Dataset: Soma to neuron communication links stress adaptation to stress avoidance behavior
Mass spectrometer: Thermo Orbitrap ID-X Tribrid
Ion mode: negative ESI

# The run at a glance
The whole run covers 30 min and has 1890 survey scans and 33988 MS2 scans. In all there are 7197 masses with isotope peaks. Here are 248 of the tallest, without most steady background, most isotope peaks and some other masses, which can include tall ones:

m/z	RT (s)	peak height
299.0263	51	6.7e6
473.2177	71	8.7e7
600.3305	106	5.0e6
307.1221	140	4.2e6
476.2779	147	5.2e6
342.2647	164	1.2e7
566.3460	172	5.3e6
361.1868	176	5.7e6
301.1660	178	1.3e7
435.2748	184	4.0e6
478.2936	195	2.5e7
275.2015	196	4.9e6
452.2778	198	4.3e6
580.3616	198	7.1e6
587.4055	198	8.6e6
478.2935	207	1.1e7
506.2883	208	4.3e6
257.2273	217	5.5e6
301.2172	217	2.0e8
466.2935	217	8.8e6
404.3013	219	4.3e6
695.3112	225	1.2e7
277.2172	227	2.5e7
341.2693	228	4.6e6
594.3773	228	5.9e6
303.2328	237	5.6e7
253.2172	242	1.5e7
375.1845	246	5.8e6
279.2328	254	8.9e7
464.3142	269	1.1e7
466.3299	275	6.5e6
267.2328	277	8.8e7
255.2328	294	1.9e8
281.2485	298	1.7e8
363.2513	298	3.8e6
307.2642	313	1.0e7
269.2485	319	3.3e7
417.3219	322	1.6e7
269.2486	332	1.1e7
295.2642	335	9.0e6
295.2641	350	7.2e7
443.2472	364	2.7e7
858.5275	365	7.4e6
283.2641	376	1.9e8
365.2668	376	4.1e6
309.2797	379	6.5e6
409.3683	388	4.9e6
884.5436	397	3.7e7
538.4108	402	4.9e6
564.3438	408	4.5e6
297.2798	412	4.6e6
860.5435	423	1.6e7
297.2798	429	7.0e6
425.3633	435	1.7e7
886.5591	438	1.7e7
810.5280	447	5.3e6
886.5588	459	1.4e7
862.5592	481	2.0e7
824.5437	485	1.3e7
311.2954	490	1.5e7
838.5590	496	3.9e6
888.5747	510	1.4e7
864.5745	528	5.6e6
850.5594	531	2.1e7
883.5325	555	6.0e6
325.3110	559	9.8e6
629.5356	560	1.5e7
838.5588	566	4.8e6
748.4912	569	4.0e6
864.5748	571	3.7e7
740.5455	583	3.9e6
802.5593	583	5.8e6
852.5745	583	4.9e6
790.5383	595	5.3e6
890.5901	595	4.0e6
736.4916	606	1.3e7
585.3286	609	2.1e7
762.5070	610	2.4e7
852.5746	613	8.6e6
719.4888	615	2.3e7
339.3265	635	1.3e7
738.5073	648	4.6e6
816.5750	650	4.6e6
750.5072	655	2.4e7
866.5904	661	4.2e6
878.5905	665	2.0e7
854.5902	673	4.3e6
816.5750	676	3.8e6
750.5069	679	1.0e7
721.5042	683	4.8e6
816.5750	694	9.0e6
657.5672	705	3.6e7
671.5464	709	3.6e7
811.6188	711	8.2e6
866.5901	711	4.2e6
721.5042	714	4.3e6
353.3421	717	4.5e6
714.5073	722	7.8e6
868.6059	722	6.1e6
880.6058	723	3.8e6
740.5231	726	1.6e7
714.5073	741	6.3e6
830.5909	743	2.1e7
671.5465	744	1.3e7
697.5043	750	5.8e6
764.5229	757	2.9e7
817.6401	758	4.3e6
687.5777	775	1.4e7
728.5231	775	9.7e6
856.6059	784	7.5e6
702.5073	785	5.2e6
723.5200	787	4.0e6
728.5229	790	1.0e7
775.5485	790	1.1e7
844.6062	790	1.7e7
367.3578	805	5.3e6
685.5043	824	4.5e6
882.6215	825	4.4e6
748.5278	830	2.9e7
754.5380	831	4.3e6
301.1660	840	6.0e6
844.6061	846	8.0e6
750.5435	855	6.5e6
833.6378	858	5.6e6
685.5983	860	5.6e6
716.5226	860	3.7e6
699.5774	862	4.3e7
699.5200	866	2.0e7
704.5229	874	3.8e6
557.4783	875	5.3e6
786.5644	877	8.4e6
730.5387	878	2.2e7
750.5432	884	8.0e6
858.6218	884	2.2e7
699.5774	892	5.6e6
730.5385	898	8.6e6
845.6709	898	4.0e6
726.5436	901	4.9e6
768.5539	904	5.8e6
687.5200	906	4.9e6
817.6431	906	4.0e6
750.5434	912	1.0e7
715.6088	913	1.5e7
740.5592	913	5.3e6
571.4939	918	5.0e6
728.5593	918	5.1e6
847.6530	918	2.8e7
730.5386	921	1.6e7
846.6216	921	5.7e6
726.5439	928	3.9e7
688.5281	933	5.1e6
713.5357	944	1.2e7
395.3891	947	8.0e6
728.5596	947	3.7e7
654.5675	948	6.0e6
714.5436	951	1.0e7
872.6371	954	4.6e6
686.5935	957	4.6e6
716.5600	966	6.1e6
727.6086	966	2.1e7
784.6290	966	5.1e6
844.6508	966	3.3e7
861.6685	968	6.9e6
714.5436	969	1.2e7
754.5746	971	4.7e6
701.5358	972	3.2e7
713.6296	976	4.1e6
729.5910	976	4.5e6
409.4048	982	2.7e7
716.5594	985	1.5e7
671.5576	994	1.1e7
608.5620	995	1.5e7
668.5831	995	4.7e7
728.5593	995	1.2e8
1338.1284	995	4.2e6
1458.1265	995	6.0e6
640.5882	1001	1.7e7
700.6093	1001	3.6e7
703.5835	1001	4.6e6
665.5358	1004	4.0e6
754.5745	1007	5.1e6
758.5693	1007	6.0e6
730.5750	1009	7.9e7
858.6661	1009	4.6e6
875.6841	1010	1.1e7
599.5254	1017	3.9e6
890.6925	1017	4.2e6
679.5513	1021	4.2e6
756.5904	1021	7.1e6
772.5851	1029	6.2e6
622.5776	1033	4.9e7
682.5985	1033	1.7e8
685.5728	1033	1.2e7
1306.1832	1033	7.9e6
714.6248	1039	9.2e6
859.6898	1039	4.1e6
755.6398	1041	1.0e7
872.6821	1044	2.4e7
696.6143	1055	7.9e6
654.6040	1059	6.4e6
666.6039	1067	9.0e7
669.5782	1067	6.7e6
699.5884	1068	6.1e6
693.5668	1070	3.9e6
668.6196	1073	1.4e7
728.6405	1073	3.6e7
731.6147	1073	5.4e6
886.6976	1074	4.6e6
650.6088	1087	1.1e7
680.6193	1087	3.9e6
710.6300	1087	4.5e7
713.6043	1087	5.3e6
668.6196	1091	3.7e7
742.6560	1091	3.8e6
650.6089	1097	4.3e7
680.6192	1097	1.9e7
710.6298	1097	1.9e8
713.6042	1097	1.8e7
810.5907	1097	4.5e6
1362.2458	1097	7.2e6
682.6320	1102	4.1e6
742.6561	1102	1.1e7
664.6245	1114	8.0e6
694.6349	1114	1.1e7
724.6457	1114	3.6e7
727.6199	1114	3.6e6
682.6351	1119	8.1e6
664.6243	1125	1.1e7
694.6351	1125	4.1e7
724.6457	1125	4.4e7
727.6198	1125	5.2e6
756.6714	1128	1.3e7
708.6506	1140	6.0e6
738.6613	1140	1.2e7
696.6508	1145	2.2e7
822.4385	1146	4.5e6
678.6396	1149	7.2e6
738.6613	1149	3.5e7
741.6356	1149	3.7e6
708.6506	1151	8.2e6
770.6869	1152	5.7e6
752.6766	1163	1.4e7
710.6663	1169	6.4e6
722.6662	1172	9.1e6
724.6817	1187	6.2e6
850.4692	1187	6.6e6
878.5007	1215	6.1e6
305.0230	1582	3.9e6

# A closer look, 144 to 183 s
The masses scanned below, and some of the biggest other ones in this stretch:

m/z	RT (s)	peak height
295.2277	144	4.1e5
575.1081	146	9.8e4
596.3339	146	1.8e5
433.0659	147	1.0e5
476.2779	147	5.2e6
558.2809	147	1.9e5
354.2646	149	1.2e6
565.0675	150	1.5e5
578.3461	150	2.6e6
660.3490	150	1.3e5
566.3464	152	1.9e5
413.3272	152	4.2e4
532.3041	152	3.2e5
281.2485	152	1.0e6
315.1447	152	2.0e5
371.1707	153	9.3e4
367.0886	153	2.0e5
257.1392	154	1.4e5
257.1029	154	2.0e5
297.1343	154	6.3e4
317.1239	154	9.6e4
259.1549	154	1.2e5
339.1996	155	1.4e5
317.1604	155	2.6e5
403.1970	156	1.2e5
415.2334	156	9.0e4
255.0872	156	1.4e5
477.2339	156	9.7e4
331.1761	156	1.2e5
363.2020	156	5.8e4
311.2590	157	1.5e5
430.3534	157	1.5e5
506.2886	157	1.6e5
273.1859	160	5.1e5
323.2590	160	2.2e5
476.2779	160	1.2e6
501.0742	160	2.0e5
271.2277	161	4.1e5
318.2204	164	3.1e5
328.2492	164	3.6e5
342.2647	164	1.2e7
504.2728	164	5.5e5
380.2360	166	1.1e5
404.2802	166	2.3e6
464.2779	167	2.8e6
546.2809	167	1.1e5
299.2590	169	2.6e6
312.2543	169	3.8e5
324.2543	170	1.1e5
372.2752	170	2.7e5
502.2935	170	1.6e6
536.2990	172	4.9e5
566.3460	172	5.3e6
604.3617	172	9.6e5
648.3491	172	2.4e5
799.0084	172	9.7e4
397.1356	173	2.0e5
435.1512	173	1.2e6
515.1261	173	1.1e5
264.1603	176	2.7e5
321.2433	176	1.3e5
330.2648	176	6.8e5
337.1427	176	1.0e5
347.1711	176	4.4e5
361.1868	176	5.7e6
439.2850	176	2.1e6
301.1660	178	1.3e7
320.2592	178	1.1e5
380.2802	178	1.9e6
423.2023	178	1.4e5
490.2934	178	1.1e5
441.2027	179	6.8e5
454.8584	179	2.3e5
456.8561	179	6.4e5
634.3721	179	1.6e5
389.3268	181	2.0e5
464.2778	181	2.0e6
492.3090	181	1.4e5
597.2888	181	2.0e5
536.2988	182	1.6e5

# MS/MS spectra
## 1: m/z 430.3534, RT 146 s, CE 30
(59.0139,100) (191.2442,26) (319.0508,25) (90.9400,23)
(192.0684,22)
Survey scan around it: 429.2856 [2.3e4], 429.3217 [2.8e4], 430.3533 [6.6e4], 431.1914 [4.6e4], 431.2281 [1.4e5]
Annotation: Tentative composition C24H48NO5-. A better scan would help confirm this.
Annotated peaks: 59.0139 C2H3O2-

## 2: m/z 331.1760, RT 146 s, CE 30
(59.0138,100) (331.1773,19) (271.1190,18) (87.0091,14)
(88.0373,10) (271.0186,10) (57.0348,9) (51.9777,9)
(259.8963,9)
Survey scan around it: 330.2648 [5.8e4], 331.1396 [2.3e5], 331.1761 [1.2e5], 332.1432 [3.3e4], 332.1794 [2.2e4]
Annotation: Composition C16H27O7-; not identified further.
Annotated peaks: 57.0348 C3H5O-; 59.0138 C2H3O2-; 87.0091 C3H3O3-; 271.1190 C13H19O6- (loss of C3H8O); 331.1773 C16H27O7- (precursor)

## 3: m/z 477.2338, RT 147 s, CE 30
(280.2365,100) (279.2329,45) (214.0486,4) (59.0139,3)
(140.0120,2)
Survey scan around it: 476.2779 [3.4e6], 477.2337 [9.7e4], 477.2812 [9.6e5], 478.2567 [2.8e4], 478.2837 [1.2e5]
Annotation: Tentative composition C22H37O11-. A better scan would help confirm this. Much of the strong signal is not assigned to this ion. The spectrum may be mixed.

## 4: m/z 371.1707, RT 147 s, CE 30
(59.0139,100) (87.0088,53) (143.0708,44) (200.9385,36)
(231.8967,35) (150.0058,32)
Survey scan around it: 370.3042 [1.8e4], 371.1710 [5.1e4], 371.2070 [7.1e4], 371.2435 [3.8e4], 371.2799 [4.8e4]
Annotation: Tentative composition C18H27O8-. The spectrum may be mixed.
Annotated peaks: 59.0139 C2H3O2-; 87.0088 C3H3O3-; 143.0708 C7H11O3-

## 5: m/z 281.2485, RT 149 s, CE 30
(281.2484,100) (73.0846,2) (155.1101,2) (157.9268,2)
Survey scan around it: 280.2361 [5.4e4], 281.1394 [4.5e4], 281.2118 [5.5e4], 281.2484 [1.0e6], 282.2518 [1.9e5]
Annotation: Tentative composition C18H33O2-. A better scan would help confirm this.

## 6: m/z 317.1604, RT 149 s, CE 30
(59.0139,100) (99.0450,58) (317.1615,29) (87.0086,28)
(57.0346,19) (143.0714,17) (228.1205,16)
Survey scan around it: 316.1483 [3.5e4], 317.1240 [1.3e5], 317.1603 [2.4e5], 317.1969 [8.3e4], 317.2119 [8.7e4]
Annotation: Composition C15H25O7-; not identified further.
Annotated peaks: 57.0346 C3H5O-; 59.0139 C2H3O2-; 87.0086 C3H3O3-; 99.0450 C5H7O2-; 143.0714 C7H11O3-; 317.1615 C15H25O7- (precursor)

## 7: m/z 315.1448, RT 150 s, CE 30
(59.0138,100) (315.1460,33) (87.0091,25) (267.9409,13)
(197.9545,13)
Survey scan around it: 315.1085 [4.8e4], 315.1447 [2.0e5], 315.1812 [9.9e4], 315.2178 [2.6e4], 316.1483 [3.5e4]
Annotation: Tentative composition C15H23O7-. A better scan would help confirm this.
Annotated peaks: 59.0138 C2H3O2-; 87.0091 C3H3O3-; 315.1460 C15H23O7- (precursor)

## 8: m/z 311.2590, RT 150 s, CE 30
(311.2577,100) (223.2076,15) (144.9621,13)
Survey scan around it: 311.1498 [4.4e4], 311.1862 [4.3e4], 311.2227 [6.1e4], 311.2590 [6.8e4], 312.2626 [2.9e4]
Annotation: Composition C19H35O3-; not identified further. A better scan would help confirm this. The spectrum may be mixed.
Annotated peaks: 223.2076 C15H27O- (loss of C4H8O2); 311.2577 C19H35O3- (precursor)

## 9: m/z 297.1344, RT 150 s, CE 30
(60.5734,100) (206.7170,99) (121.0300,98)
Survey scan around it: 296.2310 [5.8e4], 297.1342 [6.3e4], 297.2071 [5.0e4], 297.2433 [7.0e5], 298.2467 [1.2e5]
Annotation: Tentative composition C15H21O6-. A better scan would help confirm this. The spectrum may be mixed.

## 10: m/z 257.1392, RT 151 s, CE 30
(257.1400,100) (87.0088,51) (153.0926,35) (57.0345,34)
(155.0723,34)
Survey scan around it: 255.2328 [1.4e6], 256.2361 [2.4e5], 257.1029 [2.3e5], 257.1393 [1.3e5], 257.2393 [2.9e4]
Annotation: Composition C13H21O5-; not identified further.
Annotated peaks: 57.0345 C3H5O-; 87.0088 C3H3O3-; 153.0926 C9H13O2-; 257.1400 C13H21O5- (precursor)

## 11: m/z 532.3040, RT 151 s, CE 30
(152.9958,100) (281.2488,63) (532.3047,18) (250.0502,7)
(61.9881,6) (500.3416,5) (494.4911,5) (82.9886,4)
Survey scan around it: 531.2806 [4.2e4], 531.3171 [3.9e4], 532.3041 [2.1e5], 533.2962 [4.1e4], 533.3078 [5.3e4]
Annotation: Tentative composition C26H47NO8P-. Likely class: Glycerophospholipids.
Annotated peaks: 152.9958 C3H6O5P-; 281.2488 C18H33O2-; 532.3047 C26H47NO8P- (precursor)

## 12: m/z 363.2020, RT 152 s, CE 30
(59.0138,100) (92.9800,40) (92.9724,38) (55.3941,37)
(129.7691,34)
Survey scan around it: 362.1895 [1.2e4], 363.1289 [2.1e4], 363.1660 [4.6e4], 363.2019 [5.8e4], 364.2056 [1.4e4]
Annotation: Tentative composition C17H31O8-. Much of the strong signal is not assigned to this ion. The spectrum may be mixed.

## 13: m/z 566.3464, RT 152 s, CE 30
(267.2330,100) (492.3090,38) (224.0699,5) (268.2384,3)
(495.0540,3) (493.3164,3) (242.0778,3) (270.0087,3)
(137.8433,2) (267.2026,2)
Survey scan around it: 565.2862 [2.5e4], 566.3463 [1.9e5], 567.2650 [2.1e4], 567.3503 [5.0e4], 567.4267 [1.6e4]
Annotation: Composition C27H53NO9P-; not identified further. Likely class: Glycerophospholipids.
Annotated peaks: 224.0699 C7H15NO5P-; 267.2330 C17H31O2-; 492.3090 C24H47NO7P- (loss of C3H6O2)

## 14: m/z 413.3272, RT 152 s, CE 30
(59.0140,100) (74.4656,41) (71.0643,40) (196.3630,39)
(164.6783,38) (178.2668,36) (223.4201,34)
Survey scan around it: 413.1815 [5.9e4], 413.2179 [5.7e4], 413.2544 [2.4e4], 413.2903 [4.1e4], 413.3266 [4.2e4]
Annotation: Composition C24H45O5-; not identified further. A better scan would help confirm this. Much of the strong signal is not assigned to this ion. The spectrum may be mixed.

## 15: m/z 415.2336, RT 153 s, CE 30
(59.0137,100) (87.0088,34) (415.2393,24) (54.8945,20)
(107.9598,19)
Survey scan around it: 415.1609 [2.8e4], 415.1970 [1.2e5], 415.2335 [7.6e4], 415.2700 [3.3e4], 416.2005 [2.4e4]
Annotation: Composition C21H35O8-; not identified further. A better scan would help confirm this. The spectrum may be mixed.
Annotated peaks: 59.0137 C2H3O2-; 87.0088 C3H3O3-

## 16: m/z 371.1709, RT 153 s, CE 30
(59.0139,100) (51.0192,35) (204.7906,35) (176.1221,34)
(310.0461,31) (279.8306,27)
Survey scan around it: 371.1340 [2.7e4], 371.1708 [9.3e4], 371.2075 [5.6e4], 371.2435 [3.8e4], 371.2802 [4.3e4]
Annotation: Composition C18H27O8-; not identified further. A better scan would help confirm this. The spectrum may be mixed.

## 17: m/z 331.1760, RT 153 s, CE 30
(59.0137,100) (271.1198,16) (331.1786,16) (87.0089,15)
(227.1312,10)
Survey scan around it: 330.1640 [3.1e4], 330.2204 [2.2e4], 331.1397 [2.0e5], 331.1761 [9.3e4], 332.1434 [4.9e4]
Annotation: Composition C16H27O7-; not identified further.
Annotated peaks: 59.0137 C2H3O2-; 87.0089 C3H3O3-; 331.1786 C16H27O7- (precursor)

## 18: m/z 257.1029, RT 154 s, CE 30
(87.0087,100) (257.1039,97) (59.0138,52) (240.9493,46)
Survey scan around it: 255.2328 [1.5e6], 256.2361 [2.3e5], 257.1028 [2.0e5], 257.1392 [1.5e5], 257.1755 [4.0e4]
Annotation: Composition C12H17O6-; not identified further.
Structure candidates, most likely first: CC=CC1OC2C(C)OC(=O)C2CC1O as [M+HCOO]-, p=0.07; 2-cyclohexyl-2-methyl-1,3-dioxolane-4,5-dicarboxylic acid, CC1(C2CCCCC2)OC(C(=O)O)C(C(=O)O)O1 as [M-H]-, p=0.05; other, p=0.88
Annotated peaks: 59.0138 C2H3O2-; 87.0087 C3H3O3-; 257.1039 C12H17O6- (precursor)

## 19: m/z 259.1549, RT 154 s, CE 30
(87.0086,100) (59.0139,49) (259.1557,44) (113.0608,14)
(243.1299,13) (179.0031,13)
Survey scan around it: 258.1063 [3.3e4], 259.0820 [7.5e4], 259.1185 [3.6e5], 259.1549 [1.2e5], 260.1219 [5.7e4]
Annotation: Composition C13H23O5-; not identified further.
Annotated peaks: 59.0139 C2H3O2-; 87.0086 C3H3O3-; 113.0608 C6H9O2-; 259.1557 C13H23O5- (precursor)

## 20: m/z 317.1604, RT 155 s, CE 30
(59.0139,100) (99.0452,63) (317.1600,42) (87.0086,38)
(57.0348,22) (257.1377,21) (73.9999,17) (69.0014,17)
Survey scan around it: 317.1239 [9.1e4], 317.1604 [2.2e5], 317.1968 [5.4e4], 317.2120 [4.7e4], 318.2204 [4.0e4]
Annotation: Composition C15H25O7-; not identified further.
Annotated peaks: 57.0348 C3H5O-; 59.0139 C2H3O2-; 87.0086 C3H3O3-; 99.0452 C5H7O2-; 317.1600 C15H25O7- (precursor)

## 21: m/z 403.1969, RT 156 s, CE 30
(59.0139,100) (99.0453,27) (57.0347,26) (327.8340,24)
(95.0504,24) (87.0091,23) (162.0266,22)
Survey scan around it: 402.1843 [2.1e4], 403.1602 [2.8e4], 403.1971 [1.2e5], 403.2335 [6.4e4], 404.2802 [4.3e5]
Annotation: Composition C19H31O9-; not identified further.
Annotated peaks: 57.0347 C3H5O-; 59.0139 C2H3O2-; 87.0091 C3H3O3-; 95.0504 C6H7O-; 99.0453 C5H7O2-

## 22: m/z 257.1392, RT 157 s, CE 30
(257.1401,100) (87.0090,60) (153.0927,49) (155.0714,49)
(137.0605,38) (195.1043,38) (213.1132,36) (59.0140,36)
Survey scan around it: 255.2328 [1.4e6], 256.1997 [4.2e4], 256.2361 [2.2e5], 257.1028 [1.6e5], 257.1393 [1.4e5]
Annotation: Composition C13H21O5-; not identified further.
Annotated peaks: 59.0140 C2H3O2-; 87.0090 C3H3O3-; 137.0605 C8H9O2-; 153.0927 C9H13O2-; 155.0714 C8H11O3-; 213.1132 C11H17O4- (loss of C2H4O); 257.1401 C13H21O5- (precursor)

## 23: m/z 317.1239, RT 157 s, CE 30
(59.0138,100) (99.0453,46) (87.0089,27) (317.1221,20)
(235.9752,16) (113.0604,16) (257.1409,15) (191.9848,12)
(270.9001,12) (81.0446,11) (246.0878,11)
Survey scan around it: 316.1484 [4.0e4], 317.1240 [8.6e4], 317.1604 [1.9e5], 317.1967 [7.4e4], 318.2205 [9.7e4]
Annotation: Tentative composition C14H21O8-. The spectrum may be mixed.
Annotated peaks: 59.0138 C2H3O2-; 87.0089 C3H3O3-; 99.0453 C5H7O2-; 113.0604 C6H9O2-; 317.1221 C14H21O8- (precursor)

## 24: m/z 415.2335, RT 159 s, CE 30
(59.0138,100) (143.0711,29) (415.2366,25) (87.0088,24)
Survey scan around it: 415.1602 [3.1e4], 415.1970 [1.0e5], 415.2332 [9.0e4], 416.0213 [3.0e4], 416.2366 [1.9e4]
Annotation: Composition C21H35O8-; not identified further.
Annotated peaks: 59.0138 C2H3O2-; 87.0088 C3H3O3-; 143.0711 C7H11O3-; 415.2366 C21H35O8- (precursor)

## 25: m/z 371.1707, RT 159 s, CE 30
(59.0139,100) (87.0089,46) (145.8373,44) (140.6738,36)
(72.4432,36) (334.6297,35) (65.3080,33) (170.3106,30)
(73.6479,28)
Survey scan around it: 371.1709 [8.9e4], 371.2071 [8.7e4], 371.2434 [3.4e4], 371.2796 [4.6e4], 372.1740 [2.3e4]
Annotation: Composition C18H27O8-; not identified further. Much of the strong signal is not assigned to this ion. The spectrum may be mixed.

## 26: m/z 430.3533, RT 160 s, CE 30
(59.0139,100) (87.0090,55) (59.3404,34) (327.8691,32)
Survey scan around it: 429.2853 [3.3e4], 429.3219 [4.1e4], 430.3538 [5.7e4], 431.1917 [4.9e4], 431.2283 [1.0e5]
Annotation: Tentative composition C24H48NO5-. A better scan would help confirm this.
Annotated peaks: 59.0139 C2H3O2-; 87.0090 C3H3O3-

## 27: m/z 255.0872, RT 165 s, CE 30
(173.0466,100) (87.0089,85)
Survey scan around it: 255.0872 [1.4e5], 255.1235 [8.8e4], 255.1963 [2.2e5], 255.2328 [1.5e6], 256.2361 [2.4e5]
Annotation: Composition C12H15O6-; not identified further. A better scan would help confirm this. The spectrum may be mixed.

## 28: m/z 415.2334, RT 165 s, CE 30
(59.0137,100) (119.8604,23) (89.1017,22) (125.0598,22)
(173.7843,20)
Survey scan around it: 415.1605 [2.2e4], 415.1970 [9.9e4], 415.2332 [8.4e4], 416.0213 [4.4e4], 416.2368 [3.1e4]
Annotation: Tentative composition C21H35O8-. The spectrum may be mixed.
Annotated peaks: 59.0137 C2H3O2-; 125.0598 C7H9O2-

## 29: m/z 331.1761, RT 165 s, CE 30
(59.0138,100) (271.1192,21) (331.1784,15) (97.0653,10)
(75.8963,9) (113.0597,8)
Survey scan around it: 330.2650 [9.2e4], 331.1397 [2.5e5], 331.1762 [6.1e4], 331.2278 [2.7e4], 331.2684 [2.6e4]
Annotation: Composition C16H27O7-; not identified further. A better scan would help confirm this. The spectrum may be mixed.
Annotated peaks: 59.0138 C2H3O2-; 97.0653 C6H9O-; 271.1192 C13H19O6- (loss of C3H8O); 331.1784 C16H27O7- (precursor)

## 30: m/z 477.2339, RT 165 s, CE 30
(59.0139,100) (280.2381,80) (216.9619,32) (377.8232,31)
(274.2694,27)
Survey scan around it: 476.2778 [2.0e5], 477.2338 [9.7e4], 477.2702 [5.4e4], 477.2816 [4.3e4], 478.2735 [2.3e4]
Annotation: Tentative composition C22H37O11-. A better scan would help confirm this. The spectrum may be mixed.

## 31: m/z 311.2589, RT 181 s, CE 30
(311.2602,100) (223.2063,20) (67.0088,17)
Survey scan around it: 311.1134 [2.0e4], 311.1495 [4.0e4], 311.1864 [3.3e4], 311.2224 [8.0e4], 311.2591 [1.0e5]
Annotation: Tentative composition C19H35O3-. The spectrum may be mixed.
Structure candidates for C19H36O3 [M-H]-, most likely first: 16-oxononadecanoic acid, CCCC(=O)CCCCCCCCCCCCCCC(=O)O, p=0.13; other, p=0.87
Annotated peaks: 223.2063 C15H27O- (loss of C4H8O2); 311.2602 C19H35O3- (precursor)

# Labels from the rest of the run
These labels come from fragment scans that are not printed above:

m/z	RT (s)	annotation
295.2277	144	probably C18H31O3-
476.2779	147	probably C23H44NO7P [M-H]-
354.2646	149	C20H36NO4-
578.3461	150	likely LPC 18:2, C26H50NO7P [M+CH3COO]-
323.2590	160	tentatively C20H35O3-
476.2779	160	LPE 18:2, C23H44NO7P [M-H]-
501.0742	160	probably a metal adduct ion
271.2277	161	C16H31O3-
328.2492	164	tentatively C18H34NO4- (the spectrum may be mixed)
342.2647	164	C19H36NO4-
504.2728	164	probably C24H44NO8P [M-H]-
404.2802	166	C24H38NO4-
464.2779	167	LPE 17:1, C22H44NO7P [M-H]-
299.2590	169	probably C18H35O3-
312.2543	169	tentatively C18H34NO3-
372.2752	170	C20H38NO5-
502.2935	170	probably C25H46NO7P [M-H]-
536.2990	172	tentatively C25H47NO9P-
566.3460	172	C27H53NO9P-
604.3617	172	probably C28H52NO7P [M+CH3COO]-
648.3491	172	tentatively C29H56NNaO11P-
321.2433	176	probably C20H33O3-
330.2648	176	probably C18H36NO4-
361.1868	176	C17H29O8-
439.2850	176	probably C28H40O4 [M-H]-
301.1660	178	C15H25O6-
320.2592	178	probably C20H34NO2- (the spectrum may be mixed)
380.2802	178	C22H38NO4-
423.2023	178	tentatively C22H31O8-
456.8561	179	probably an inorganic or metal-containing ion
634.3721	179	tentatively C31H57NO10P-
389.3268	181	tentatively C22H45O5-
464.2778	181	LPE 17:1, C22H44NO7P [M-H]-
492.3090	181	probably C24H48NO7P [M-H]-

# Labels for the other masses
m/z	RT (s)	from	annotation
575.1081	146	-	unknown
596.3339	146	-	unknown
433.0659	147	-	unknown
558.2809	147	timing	probably [M-H+CH3COONa]- of the molecule that gives 476.2779 (C23H44NO7P)
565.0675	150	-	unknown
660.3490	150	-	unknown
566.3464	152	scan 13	C27H53NO9P-
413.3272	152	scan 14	probably C24H45O5- (the spectrum may be mixed)
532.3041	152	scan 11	tentatively C26H47NO8P-
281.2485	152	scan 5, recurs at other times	tentatively C18H33O2- (perhaps background, or a peak's tail)
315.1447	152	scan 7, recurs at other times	tentatively C15H23O7- (perhaps background, or a peak's tail)
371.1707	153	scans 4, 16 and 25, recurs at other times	tentatively C18H27O8- (the spectrum may be mixed) (perhaps background, or a peak's tail)
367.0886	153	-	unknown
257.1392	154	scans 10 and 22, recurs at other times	C13H21O5- (perhaps background, or a peak's tail)
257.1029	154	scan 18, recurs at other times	C12H17O6- (perhaps background, or a peak's tail)
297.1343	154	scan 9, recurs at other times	tentatively C15H21O6- (the spectrum may be mixed) (perhaps background, or a peak's tail)
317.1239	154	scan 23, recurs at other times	tentatively C14H21O8- (the spectrum may be mixed) (perhaps background, or a peak's tail)
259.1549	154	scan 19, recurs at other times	C13H23O5- (perhaps background, or a peak's tail)
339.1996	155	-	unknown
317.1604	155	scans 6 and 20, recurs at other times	C15H25O7- (perhaps background, or a peak's tail)
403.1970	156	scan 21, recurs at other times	C19H31O9- (perhaps background, or a peak's tail)
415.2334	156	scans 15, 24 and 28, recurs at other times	probably C21H35O8- (the spectrum may be mixed) (perhaps background, or a peak's tail)
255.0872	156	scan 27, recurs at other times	probably C12H15O6- (the spectrum may be mixed) (perhaps background, or a peak's tail)
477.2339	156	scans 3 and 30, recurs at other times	tentatively C22H37O11- (the spectrum may be mixed) (perhaps background, or a peak's tail)
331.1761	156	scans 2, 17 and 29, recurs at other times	C16H27O7- (perhaps background, or a peak's tail)
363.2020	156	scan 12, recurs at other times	tentatively C17H31O8- (the spectrum may be mixed) (perhaps background, or a peak's tail)
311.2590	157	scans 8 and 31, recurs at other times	probably C19H35O3- (the spectrum may be mixed) (perhaps background, or a peak's tail)
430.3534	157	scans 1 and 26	tentatively C24H48NO5-
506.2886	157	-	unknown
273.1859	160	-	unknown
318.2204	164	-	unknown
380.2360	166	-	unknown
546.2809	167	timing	probably [M-H+CH3COONa]- of the molecule that gives 464.2779 (LPE 17:1)
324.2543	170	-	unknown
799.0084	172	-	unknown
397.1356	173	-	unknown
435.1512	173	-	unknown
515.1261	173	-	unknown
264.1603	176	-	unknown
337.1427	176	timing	probably [M+Cl]- of the molecule that gives 301.1660 (C15H26O6)
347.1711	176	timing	probably [M+HCOO]- of the molecule that gives 301.1660 (C15H26O6)
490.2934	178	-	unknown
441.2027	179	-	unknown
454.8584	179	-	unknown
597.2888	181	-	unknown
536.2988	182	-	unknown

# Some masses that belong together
- At 147 s, 2 masses probably come from one molecule, C23H44NO7P: 476.2779 [M-H]- and 558.2809 [M-H+CH3COONa]-.
- At 167 s, 2 masses probably come from one molecule, LPE 17:1 (C22H44NO7P): 464.2779 [M-H]- and 546.2809 [M-H+CH3COONa]-.
- At 178 s, 3 masses probably come from one molecule, C15H26O6: 301.1660 [M-H]-, 347.1711 [M+HCOO]- and 337.1427 [M+Cl]-.